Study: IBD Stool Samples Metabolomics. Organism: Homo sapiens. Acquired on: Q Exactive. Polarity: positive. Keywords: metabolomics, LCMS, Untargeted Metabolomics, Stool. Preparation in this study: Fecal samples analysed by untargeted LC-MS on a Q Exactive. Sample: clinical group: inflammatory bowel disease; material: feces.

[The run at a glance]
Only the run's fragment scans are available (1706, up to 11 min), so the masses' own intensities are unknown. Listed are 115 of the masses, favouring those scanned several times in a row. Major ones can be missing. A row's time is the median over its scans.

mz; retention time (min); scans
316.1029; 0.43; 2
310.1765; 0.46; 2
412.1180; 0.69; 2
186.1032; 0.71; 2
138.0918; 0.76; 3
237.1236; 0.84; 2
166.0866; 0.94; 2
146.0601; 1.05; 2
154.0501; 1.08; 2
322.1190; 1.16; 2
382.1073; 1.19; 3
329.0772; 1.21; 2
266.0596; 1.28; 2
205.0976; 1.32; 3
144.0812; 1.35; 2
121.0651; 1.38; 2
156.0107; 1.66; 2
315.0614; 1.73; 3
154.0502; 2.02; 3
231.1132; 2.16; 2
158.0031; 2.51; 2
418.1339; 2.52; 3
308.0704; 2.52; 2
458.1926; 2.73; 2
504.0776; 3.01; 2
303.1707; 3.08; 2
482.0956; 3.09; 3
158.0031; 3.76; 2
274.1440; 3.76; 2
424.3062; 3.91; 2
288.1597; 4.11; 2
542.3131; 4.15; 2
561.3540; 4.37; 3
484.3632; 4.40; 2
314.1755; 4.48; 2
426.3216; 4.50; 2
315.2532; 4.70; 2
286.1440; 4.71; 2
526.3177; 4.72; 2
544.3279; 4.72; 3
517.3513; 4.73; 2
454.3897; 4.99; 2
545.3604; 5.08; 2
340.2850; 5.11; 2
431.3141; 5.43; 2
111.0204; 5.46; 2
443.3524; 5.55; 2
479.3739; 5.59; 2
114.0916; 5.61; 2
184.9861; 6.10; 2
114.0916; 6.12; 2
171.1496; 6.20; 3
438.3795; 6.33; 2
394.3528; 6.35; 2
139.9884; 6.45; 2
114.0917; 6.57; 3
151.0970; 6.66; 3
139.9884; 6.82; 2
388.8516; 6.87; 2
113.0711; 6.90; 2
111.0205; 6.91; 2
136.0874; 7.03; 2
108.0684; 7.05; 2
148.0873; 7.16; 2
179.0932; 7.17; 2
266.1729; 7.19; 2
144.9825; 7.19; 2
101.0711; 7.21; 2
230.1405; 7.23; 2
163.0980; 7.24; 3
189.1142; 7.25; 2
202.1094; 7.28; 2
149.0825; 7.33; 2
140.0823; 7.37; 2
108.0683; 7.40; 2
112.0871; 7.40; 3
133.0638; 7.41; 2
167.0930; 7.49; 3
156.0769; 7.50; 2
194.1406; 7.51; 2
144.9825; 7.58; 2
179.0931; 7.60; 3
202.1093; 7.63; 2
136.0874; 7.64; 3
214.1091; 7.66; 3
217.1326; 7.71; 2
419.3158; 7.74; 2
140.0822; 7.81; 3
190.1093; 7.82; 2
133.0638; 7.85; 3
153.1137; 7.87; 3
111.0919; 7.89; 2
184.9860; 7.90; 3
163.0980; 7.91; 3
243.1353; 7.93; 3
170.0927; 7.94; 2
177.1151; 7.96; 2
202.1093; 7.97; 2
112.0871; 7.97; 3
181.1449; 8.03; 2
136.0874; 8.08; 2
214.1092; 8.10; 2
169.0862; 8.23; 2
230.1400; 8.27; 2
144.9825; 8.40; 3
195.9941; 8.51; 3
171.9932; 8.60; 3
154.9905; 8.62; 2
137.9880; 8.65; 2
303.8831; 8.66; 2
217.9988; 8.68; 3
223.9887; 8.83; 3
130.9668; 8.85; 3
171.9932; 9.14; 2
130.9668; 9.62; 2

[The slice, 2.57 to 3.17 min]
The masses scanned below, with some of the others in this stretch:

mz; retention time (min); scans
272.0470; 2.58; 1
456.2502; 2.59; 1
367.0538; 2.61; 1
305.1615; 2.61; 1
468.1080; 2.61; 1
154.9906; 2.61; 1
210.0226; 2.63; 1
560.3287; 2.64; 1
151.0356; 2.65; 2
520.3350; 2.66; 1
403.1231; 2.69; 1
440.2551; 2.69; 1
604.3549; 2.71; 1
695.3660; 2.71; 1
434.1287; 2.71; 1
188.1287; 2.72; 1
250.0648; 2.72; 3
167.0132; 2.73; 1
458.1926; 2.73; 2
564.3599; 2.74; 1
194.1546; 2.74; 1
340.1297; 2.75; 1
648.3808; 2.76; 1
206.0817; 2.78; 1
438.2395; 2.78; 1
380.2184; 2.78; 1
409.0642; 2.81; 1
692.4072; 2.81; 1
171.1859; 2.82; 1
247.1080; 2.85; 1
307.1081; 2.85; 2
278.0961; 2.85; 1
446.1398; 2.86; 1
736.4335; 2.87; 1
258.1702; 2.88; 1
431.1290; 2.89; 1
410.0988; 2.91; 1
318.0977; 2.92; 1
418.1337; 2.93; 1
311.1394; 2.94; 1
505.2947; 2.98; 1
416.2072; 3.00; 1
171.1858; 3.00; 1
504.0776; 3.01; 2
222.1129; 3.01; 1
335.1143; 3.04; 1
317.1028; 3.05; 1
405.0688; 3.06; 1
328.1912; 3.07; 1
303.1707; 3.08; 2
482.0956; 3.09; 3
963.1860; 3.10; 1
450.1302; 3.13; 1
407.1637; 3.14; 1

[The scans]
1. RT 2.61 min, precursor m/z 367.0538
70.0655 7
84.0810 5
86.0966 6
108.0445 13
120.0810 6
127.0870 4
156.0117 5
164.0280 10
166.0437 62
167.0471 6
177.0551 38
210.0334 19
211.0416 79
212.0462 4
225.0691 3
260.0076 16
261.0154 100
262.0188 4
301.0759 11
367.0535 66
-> Small ions: 120.0810 C8H10N+, 108.0445 C6H6NO+, 86.0966 C5H12N+, 70.0655 C4H8N+. Tentative formulas, best first: C14H15N4O4S2+ 0.27.

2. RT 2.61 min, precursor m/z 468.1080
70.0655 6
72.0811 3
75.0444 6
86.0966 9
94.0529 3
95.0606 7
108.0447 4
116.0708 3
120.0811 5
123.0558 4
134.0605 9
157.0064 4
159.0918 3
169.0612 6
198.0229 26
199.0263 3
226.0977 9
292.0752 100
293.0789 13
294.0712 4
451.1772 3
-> C19H22N3O9S+; most likely C19H21N3O9S as [M+H]+. No structure assigned. Estimated probability 0.86.
Peaks: 70.0655 C4H8N+ | 75.0444 C3H7O2+ | 86.0966 C5H12N+ | 95.0606 C5H7N2+ | 108.0447 C6H6NO+ | 120.0811 C8H10N+ | 123.0558 C6H7N2O+ | 134.0605 C8H8NO+ | 169.0612 C7H9N2O3+ | 198.0229 C8H8NO3S+ | 226.0977 C13H12N3O+ | 292.0752 C13H14N3O3S+
Chance of each structure for C19H21N3O9S [M+H]+: CC(=O)Nc1ccc(S(=O)(=O)N(c2ccccn2)C2OC(C(=O)O)C(O)C(O)C2O)cc1 (in silico) (23%) | other (77%)

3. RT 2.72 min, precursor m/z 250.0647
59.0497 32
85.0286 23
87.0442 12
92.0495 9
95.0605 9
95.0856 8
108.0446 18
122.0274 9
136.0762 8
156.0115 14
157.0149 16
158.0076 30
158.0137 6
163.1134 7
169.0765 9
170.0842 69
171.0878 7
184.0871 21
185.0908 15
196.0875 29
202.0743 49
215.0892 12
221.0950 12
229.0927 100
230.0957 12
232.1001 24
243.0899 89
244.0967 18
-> Tentative composition C11H12N3O2S+. Some main peaks are unassigned, so the spectrum may be mixed.

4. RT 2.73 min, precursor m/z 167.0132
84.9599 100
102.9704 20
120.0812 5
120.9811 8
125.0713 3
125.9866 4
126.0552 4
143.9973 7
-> Likely inorganic or metal-containing ion. Estimated probability 0.80.

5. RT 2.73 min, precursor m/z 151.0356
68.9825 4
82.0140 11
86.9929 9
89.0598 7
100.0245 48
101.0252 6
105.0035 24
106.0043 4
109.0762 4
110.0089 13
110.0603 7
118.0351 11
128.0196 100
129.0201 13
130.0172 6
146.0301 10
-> Reads as magnesium adduct ion (MgC5H7N2O2+). Estimated probability 0.79.

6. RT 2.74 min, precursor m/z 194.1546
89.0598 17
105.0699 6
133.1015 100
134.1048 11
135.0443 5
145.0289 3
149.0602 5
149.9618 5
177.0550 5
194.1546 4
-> Tentative composition C12H20NO+. Estimated probability 0.76.
Peaks: 105.0699 C8H9+ (loss of C4H11NO) | 133.1015 C10H13+ (loss of C2H7NO) | 194.1546 precursor

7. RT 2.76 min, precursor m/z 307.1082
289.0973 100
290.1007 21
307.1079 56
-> C18H15N2O3+; most likely C18H14N2O3 as [M+H]+. No structure assigned. Estimated probability 0.85.
Peaks: 289.0973 C18H13N2O2+ (loss of H2O) | 307.1079 precursor

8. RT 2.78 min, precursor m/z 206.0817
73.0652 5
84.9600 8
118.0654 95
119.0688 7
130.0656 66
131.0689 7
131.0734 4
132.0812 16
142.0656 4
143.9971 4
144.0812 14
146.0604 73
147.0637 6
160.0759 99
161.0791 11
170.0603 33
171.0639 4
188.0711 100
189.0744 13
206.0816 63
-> C11H11NO3, seen as [M+H]+. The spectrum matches Indolelactic acid, O=C(O)C(O)Cc1c[nH]c2ccccc12 (MSI level 2). (Organoheterocyclic compounds > Indoles and derivatives).
Peaks: 118.0654 C8H8N+ (loss of C3H4O3) | 130.0656 C9H8N+ indolylmethyl (quinolinium) | 132.0812 C9H10N+ (loss of C2H2O3) | 142.0656 C10H8N+ (loss of CH2O2 + H2O) | 144.0812 C10H10N+ (loss of CH2O3) | 146.0604 C9H8NO+ (loss of C2H4O2) | 160.0759 C10H10NO+ (loss of CH2O2) | 170.0603 C11H8NO+ (loss of 2 H2O) | 188.0711 C11H10NO2+ (loss of H2O) | 206.0816 precursor

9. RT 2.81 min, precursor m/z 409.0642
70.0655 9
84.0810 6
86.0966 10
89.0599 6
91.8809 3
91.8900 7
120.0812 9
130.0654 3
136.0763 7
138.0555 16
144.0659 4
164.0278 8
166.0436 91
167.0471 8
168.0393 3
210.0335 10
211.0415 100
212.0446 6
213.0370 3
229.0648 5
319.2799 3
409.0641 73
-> Small ions: 138.0555 C7H8NO2+, 136.0763 C8H10NO+, 120.0812 C8H10N+, 89.0599 C4H9O2+, 86.0966 C5H12N+, 84.0810 C5H10N+, 70.0655 C4H8N+.

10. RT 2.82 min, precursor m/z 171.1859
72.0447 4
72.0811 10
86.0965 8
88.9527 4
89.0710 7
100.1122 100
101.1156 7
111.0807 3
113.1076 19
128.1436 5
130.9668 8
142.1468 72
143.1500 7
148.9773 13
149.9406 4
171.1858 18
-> C10H23N2+; most likely C10H22N2 as [M+H]+. No structure assigned. Estimated probability 0.89.
Peaks: 72.0811 C4H10N+ (loss of C6H13N) | 86.0965 C5H12N+ (loss of C5H11N) | 100.1122 C6H14N+ (loss of C4H9N) | 113.1076 C6H13N2+ (loss of C4H10) | 128.1436 C8H18N+ (loss of C2H5N) | 171.1858 precursor
Chance of each structure for C10H22N2 [M+H]+: N,N,N',N'-tetraethylethene-1,2-diamine, CCN(C=CN(CC)CC)CC (17%) | other (83%)

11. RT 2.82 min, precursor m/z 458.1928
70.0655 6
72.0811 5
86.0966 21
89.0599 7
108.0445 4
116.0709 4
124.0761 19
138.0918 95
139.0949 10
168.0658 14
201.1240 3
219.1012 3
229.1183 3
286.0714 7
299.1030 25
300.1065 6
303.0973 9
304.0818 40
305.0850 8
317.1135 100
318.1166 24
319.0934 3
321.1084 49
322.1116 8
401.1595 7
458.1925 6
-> Tentative composition C23H28N3O7+. Estimated probability 0.82.
Peaks: 70.0655 C4H8N+ | 72.0811 C4H10N+ | 86.0966 C5H12N+ | 89.0599 C4H9O2+ | 108.0445 C6H6NO+ | 124.0761 C7H10NO+ | 138.0918 C8H12NO+ | 168.0658 C8H10NO3+ | 286.0714 C15H12NO5+ | 299.1030 C16H15N2O4+ | 303.0973 C15H15N2O5+ | 304.0818 C15H14NO6+ | 317.1135 C16H17N2O5+ | 321.1084 C15H17N2O6+ | 401.1595 C22H25O7+ (loss of CH3N3) | 458.1925 precursor

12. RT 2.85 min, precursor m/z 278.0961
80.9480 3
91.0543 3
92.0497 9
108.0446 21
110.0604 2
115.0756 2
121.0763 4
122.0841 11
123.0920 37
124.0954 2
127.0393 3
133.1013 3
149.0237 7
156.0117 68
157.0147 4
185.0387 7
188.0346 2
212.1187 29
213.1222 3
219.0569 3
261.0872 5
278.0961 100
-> C13H16N3O2S+; most likely C13H15N3O2S as [M+H]+. No structure assigned. Estimated probability 0.83. Likely class: Benzene and substituted derivatives.
Peaks: 92.0497 C6H6N+ | 108.0446 C6H6NO+ | 121.0763 C7H9N2+ | 122.0841 C7H10N2+• | 123.0920 C7H11N2+ | 156.0117 C6H6NO2S+ | 185.0387 C7H9N2O2S+ (loss of C6H7N) | 212.1187 C13H14N3+ (loss of H2O2S) | 278.0961 precursor
Chance of each structure for C13H15N3O2S [M+H]+: 4-amino-N-(4,6-dimethyl-2-pyridinyl)benzenesulfonamide, Cc1cc(C)nc(NS(=O)(=O)c2ccc(N)cc2)c1 (39%) | other (61%)

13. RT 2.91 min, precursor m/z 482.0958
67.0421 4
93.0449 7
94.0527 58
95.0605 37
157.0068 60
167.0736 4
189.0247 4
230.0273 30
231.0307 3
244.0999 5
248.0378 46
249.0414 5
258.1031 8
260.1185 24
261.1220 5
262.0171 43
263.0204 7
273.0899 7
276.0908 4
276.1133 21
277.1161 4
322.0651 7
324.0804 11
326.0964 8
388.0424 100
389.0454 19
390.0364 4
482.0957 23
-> Tentatively O=S(=O)(Nc1ccccn1)c1ccc(Nc2ccc(S(=O)(=O)Nc3ccccn3)cc2)cc1 or a related isomer (C22H19N5O4S2, [M+H]+). Estimated probability 0.52. Likely class: Benzene and substituted derivatives.
Peaks: 93.0449 C5H5N2+ | 94.0527 C5H6N2+• | 95.0605 C5H7N2+ | 157.0068 C5H5N2O2S+ | 248.0378 C12H10NO3S+ | 262.0171 C12H8NO4S+ | 326.0964 C17H16N3O2S+ | 388.0424 C17H14N3O4S2+ (loss of C5H6N2) | 482.0957 precursor
Chance of each structure for C22H19N5O4S2 [M+H]+: O=S(=O)(Nc1ccccn1)c1ccc(Nc2ccc(S(=O)(=O)Nc3ccccn3)cc2)cc1 (40%) | other (60%)

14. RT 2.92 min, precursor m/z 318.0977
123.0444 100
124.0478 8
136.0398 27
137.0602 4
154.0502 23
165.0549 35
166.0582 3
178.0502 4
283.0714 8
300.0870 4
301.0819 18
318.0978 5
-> C16H16NO6+; most likely C16H15NO6 as [M+H]+. No structure assigned. Estimated probability 1.00. Likely class: Benzene and substituted derivatives.
Peaks: 123.0444 C7H7O2+ | 136.0398 C7H6NO2+ | 137.0602 C8H9O2+ | 154.0502 C7H8NO3+ | 165.0549 C9H9O3+ | 300.0870 C16H14NO5+ (loss of H2O) | 318.0978 precursor
Chance of each structure for C16H15NO6 [M+H]+: O=C(CCc1ccc(O)c(O)c1)Nc1ccc(O)cc1C(=O)O (15%) | other (85%)

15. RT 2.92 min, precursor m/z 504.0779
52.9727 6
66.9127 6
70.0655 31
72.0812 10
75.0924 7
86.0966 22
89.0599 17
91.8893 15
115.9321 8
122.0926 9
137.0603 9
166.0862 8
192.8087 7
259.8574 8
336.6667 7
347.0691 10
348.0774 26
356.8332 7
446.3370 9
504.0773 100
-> Appears at about the same time as scan 13, and the two masses fit one molecule, C22H19N5O4S2, as [M+H]+ there and [M+Na]+ here. Tentatively O=S(=O)(Nc1ccccn1)c1ccc(Nc2ccc(S(=O)(=O)Nc3ccccn3)cc2)cc1 or a related isomer (C22H19N5O4S2, [M+Na]+). Estimated probability 0.51. Likely class: Benzene and substituted derivatives. This ion alone may not settle the call.
Peaks: 70.0655 C4H8N+ | 72.0812 C4H10N+ | 137.0603 C8H9O2+ | 166.0862 C9H12NO2+ | 347.0691 C14H13N5O4S+• | 504.0773 precursor

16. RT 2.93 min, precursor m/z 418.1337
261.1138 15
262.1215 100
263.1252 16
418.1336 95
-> Tentative composition C22H20N5O2S+. Estimated probability 0.60.
Peaks: 261.1138 C16H13N4+ | 262.1215 C16H14N4+• | 418.1336 precursor

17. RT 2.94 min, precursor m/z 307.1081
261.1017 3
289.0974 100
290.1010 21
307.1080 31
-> C18H15N2O3+; most likely C18H14N2O3 as [M+H]+. No structure assigned. Estimated probability 0.84.
Peaks: 289.0974 C18H13N2O2+ (loss of H2O) | 307.1080 precursor

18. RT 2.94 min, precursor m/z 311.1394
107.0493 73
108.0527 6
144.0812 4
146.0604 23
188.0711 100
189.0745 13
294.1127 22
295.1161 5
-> [M+H]+ of C18H18N2O3; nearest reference O=C(O)C(Cc1c[nH]c2ccccc12)NCc1ccccc1O, or a close isomer.
Peaks: 107.0493 C7H7O+ | 144.0812 C10H10N+ | 146.0604 C9H8NO+ | 188.0711 C11H10NO2+ | 294.1127 C18H16NO3+ (loss of NH3)

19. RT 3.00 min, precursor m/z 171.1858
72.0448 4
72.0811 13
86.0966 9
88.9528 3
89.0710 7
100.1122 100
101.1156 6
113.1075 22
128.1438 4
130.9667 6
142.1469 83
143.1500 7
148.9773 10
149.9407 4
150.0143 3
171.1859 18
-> C10H23N2+; most likely C10H22N2 as [M+H]+. No structure assigned. Estimated probability 0.89.
Peaks: 72.0811 C4H10N+ (loss of C6H13N) | 86.0966 C5H12N+ (loss of C5H11N) | 100.1122 C6H14N+ (loss of C4H9N) | 113.1075 C6H13N2+ (loss of C4H10) | 128.1438 C8H18N+ (loss of C2H5N) | 171.1859 precursor
Chance of each structure for C10H22N2 [M+H]+: N,N,N',N'-tetraethylethene-1,2-diamine, CCN(C=CN(CC)CC)CC (17%) | other (83%)

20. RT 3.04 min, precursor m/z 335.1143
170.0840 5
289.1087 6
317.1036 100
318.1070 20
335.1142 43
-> C18H15N4O3+; most likely C18H14N4O3 as [M+H]+. No structure assigned. Estimated probability 0.89.
Peaks: 289.1087 C17H13N4O+ (loss of CH2O2) | 317.1036 C18H13N4O2+ (loss of H2O) | 335.1142 precursor
Chance of each structure for C18H14N4O3 [M+H]+: N=c1ccccn1-c1ccc(N=Nc2ccc(O)c(C(=O)O)c2)cc1 (41%) | other (59%)

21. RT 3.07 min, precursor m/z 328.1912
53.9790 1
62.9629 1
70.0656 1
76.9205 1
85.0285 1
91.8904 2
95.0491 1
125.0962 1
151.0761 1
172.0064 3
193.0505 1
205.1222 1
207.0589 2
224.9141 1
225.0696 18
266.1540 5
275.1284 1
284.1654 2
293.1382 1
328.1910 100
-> Small ions: 151.0761 C9H11O2+, 125.0962 C8H13O+, 95.0491 C6H7O+, 85.0285 C4H5O2+, 70.0656 C4H8N+.

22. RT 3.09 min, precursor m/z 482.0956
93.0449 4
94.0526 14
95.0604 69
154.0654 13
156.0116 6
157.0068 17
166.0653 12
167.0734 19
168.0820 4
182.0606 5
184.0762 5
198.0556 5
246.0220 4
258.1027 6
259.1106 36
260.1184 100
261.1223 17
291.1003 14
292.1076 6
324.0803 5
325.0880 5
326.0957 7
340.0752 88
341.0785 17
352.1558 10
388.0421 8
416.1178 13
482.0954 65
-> Composition C22H20N5O4S2+; not identified further. Estimated probability 0.99. Likely class: Benzene and substituted derivatives.
Peaks: 94.0526 C5H6N2+• | 95.0604 C5H7N2+ | 156.0116 C6H6NO2S+ | 157.0068 C5H5N2O2S+ | 326.0957 C17H16N3O2S+ | 340.0752 C17H14N3O3S+ | 388.0421 C17H14N3O4S2+ (loss of C5H6N2) | 416.1178 C22H18N5O2S+ (loss of H2O2S) | 482.0954 precursor

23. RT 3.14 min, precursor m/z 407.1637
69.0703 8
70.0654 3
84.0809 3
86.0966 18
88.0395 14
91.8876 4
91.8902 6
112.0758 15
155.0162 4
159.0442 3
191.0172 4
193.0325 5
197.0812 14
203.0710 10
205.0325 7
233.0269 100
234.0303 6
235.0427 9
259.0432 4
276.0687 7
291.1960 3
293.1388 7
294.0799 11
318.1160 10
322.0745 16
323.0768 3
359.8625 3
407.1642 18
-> C20H27N2O5S+; most likely C20H26N2O5S as [M+H]+. No structure assigned. Estimated probability 0.95. Likely class: Carboxylic acids and derivatives.
Peaks: 69.0703 C5H9+ | 86.0966 C5H12N+ | 88.0395 C3H6NO2+ | 112.0758 C6H10NO+ | 193.0325 C10H9O2S+ | 197.0812 C10H13O4+ | 203.0710 C12H11O3+ | 205.0325 C11H9O2S+ | 233.0269 C12H9O3S+ | 235.0427 C12H11O3S+ | 259.0432 C14H11O3S+ | 276.0687 C14H14NO3S+ | 293.1388 C16H21O5+ | 294.0799 C14H16NO4S+ | 318.1160 C17H20NO3S+ (loss of C3H7NO2) | 322.0745 C15H16NO5S+ (loss of C5H11N) | 407.1642 precursor

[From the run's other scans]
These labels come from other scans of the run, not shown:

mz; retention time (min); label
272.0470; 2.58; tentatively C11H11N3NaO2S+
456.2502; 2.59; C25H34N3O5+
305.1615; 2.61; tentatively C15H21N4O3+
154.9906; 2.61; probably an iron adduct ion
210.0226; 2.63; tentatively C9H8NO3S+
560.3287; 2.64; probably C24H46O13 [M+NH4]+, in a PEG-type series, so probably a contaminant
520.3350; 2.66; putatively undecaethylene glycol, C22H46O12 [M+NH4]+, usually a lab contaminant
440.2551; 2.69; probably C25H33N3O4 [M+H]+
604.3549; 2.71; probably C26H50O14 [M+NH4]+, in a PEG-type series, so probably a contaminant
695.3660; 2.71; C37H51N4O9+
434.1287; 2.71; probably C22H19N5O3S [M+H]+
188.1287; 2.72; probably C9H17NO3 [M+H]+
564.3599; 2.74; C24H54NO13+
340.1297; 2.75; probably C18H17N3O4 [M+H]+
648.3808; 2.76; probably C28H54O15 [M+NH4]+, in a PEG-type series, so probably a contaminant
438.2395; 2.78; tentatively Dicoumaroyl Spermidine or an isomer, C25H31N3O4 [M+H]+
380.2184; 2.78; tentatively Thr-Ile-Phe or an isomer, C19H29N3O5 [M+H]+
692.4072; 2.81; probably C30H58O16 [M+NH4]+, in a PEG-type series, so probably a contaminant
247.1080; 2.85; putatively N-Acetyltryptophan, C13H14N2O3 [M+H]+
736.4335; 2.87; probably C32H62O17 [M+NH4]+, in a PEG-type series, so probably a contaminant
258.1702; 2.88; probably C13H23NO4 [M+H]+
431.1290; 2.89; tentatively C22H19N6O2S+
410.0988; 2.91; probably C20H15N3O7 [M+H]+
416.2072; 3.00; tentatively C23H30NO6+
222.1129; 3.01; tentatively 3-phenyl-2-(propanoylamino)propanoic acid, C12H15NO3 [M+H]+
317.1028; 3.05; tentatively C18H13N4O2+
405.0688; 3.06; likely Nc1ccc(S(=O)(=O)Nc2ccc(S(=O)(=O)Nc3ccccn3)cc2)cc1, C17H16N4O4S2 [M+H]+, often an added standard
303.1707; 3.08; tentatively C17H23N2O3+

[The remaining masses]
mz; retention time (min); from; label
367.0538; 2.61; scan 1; unlabelled
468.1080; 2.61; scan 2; probably C19H21N3O9S [M+H]+
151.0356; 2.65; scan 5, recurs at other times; probably a magnesium adduct ion (perhaps background, or a peak's tail)
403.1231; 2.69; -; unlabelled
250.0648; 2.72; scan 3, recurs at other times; tentatively C11H12N3O2S+ (the spectrum may be mixed) (perhaps background, or a peak's tail)
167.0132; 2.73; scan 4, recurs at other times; probably an inorganic or metal-containing ion (perhaps background, or a peak's tail)
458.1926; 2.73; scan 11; tentatively C23H28N3O7+
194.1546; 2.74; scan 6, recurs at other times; tentatively C12H20NO+ (perhaps background, or a peak's tail)
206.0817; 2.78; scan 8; putatively Indolelactic acid, C11H11NO3 [M+H]+
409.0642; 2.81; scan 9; unlabelled
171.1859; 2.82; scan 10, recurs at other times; probably C10H22N2 [M+H]+ (perhaps background, or a peak's tail)
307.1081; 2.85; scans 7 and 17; probably C18H14N2O3 [M+H]+
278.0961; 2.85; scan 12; probably C13H15N3O2S [M+H]+
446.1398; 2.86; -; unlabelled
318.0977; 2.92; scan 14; probably C16H15NO6 [M+H]+
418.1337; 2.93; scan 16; tentatively C22H20N5O2S+
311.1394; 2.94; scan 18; tentatively O=C(O)C(Cc1c[nH]c2ccccc12)NCc1ccccc1O or an isomer, C18H18N2O3 [M+H]+
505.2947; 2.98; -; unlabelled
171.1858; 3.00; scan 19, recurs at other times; probably C10H22N2 [M+H]+ (perhaps background, or a peak's tail)
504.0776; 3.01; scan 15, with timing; probably [M+Na]+ of the molecule that gives 482.0956 (C22H19N5O4S2), often an added standard
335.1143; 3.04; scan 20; probably C18H14N4O3 [M+H]+
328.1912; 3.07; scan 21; unlabelled
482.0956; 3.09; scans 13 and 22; tentatively O=S(=O)(Nc1ccccn1)c1ccc(Nc2ccc(S(=O)(=O)Nc3ccccn3)cc2)cc1 or an isomer, C22H19N5O4S2 [M+H]+, often an added standard
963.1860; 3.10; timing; probably [2M+H]+ of the molecule that gives 482.0956 (C22H19N5O4S2), often an added standard
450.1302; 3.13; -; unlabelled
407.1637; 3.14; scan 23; probably C20H26N2O5S [M+H]+

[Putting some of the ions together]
- At 3.09 min, 3 masses probably come from one molecule, tentatively O=S(=O)(Nc1ccccn1)c1ccc(Nc2ccc(S(=O)(=O)Nc3ccccn3)cc2)cc1 or an isomer (C22H19N5O4S2), often an added standard: 482.0956 [M+H]+, 504.0776 [M+Na]+ and 963.1860 [2M+H]+.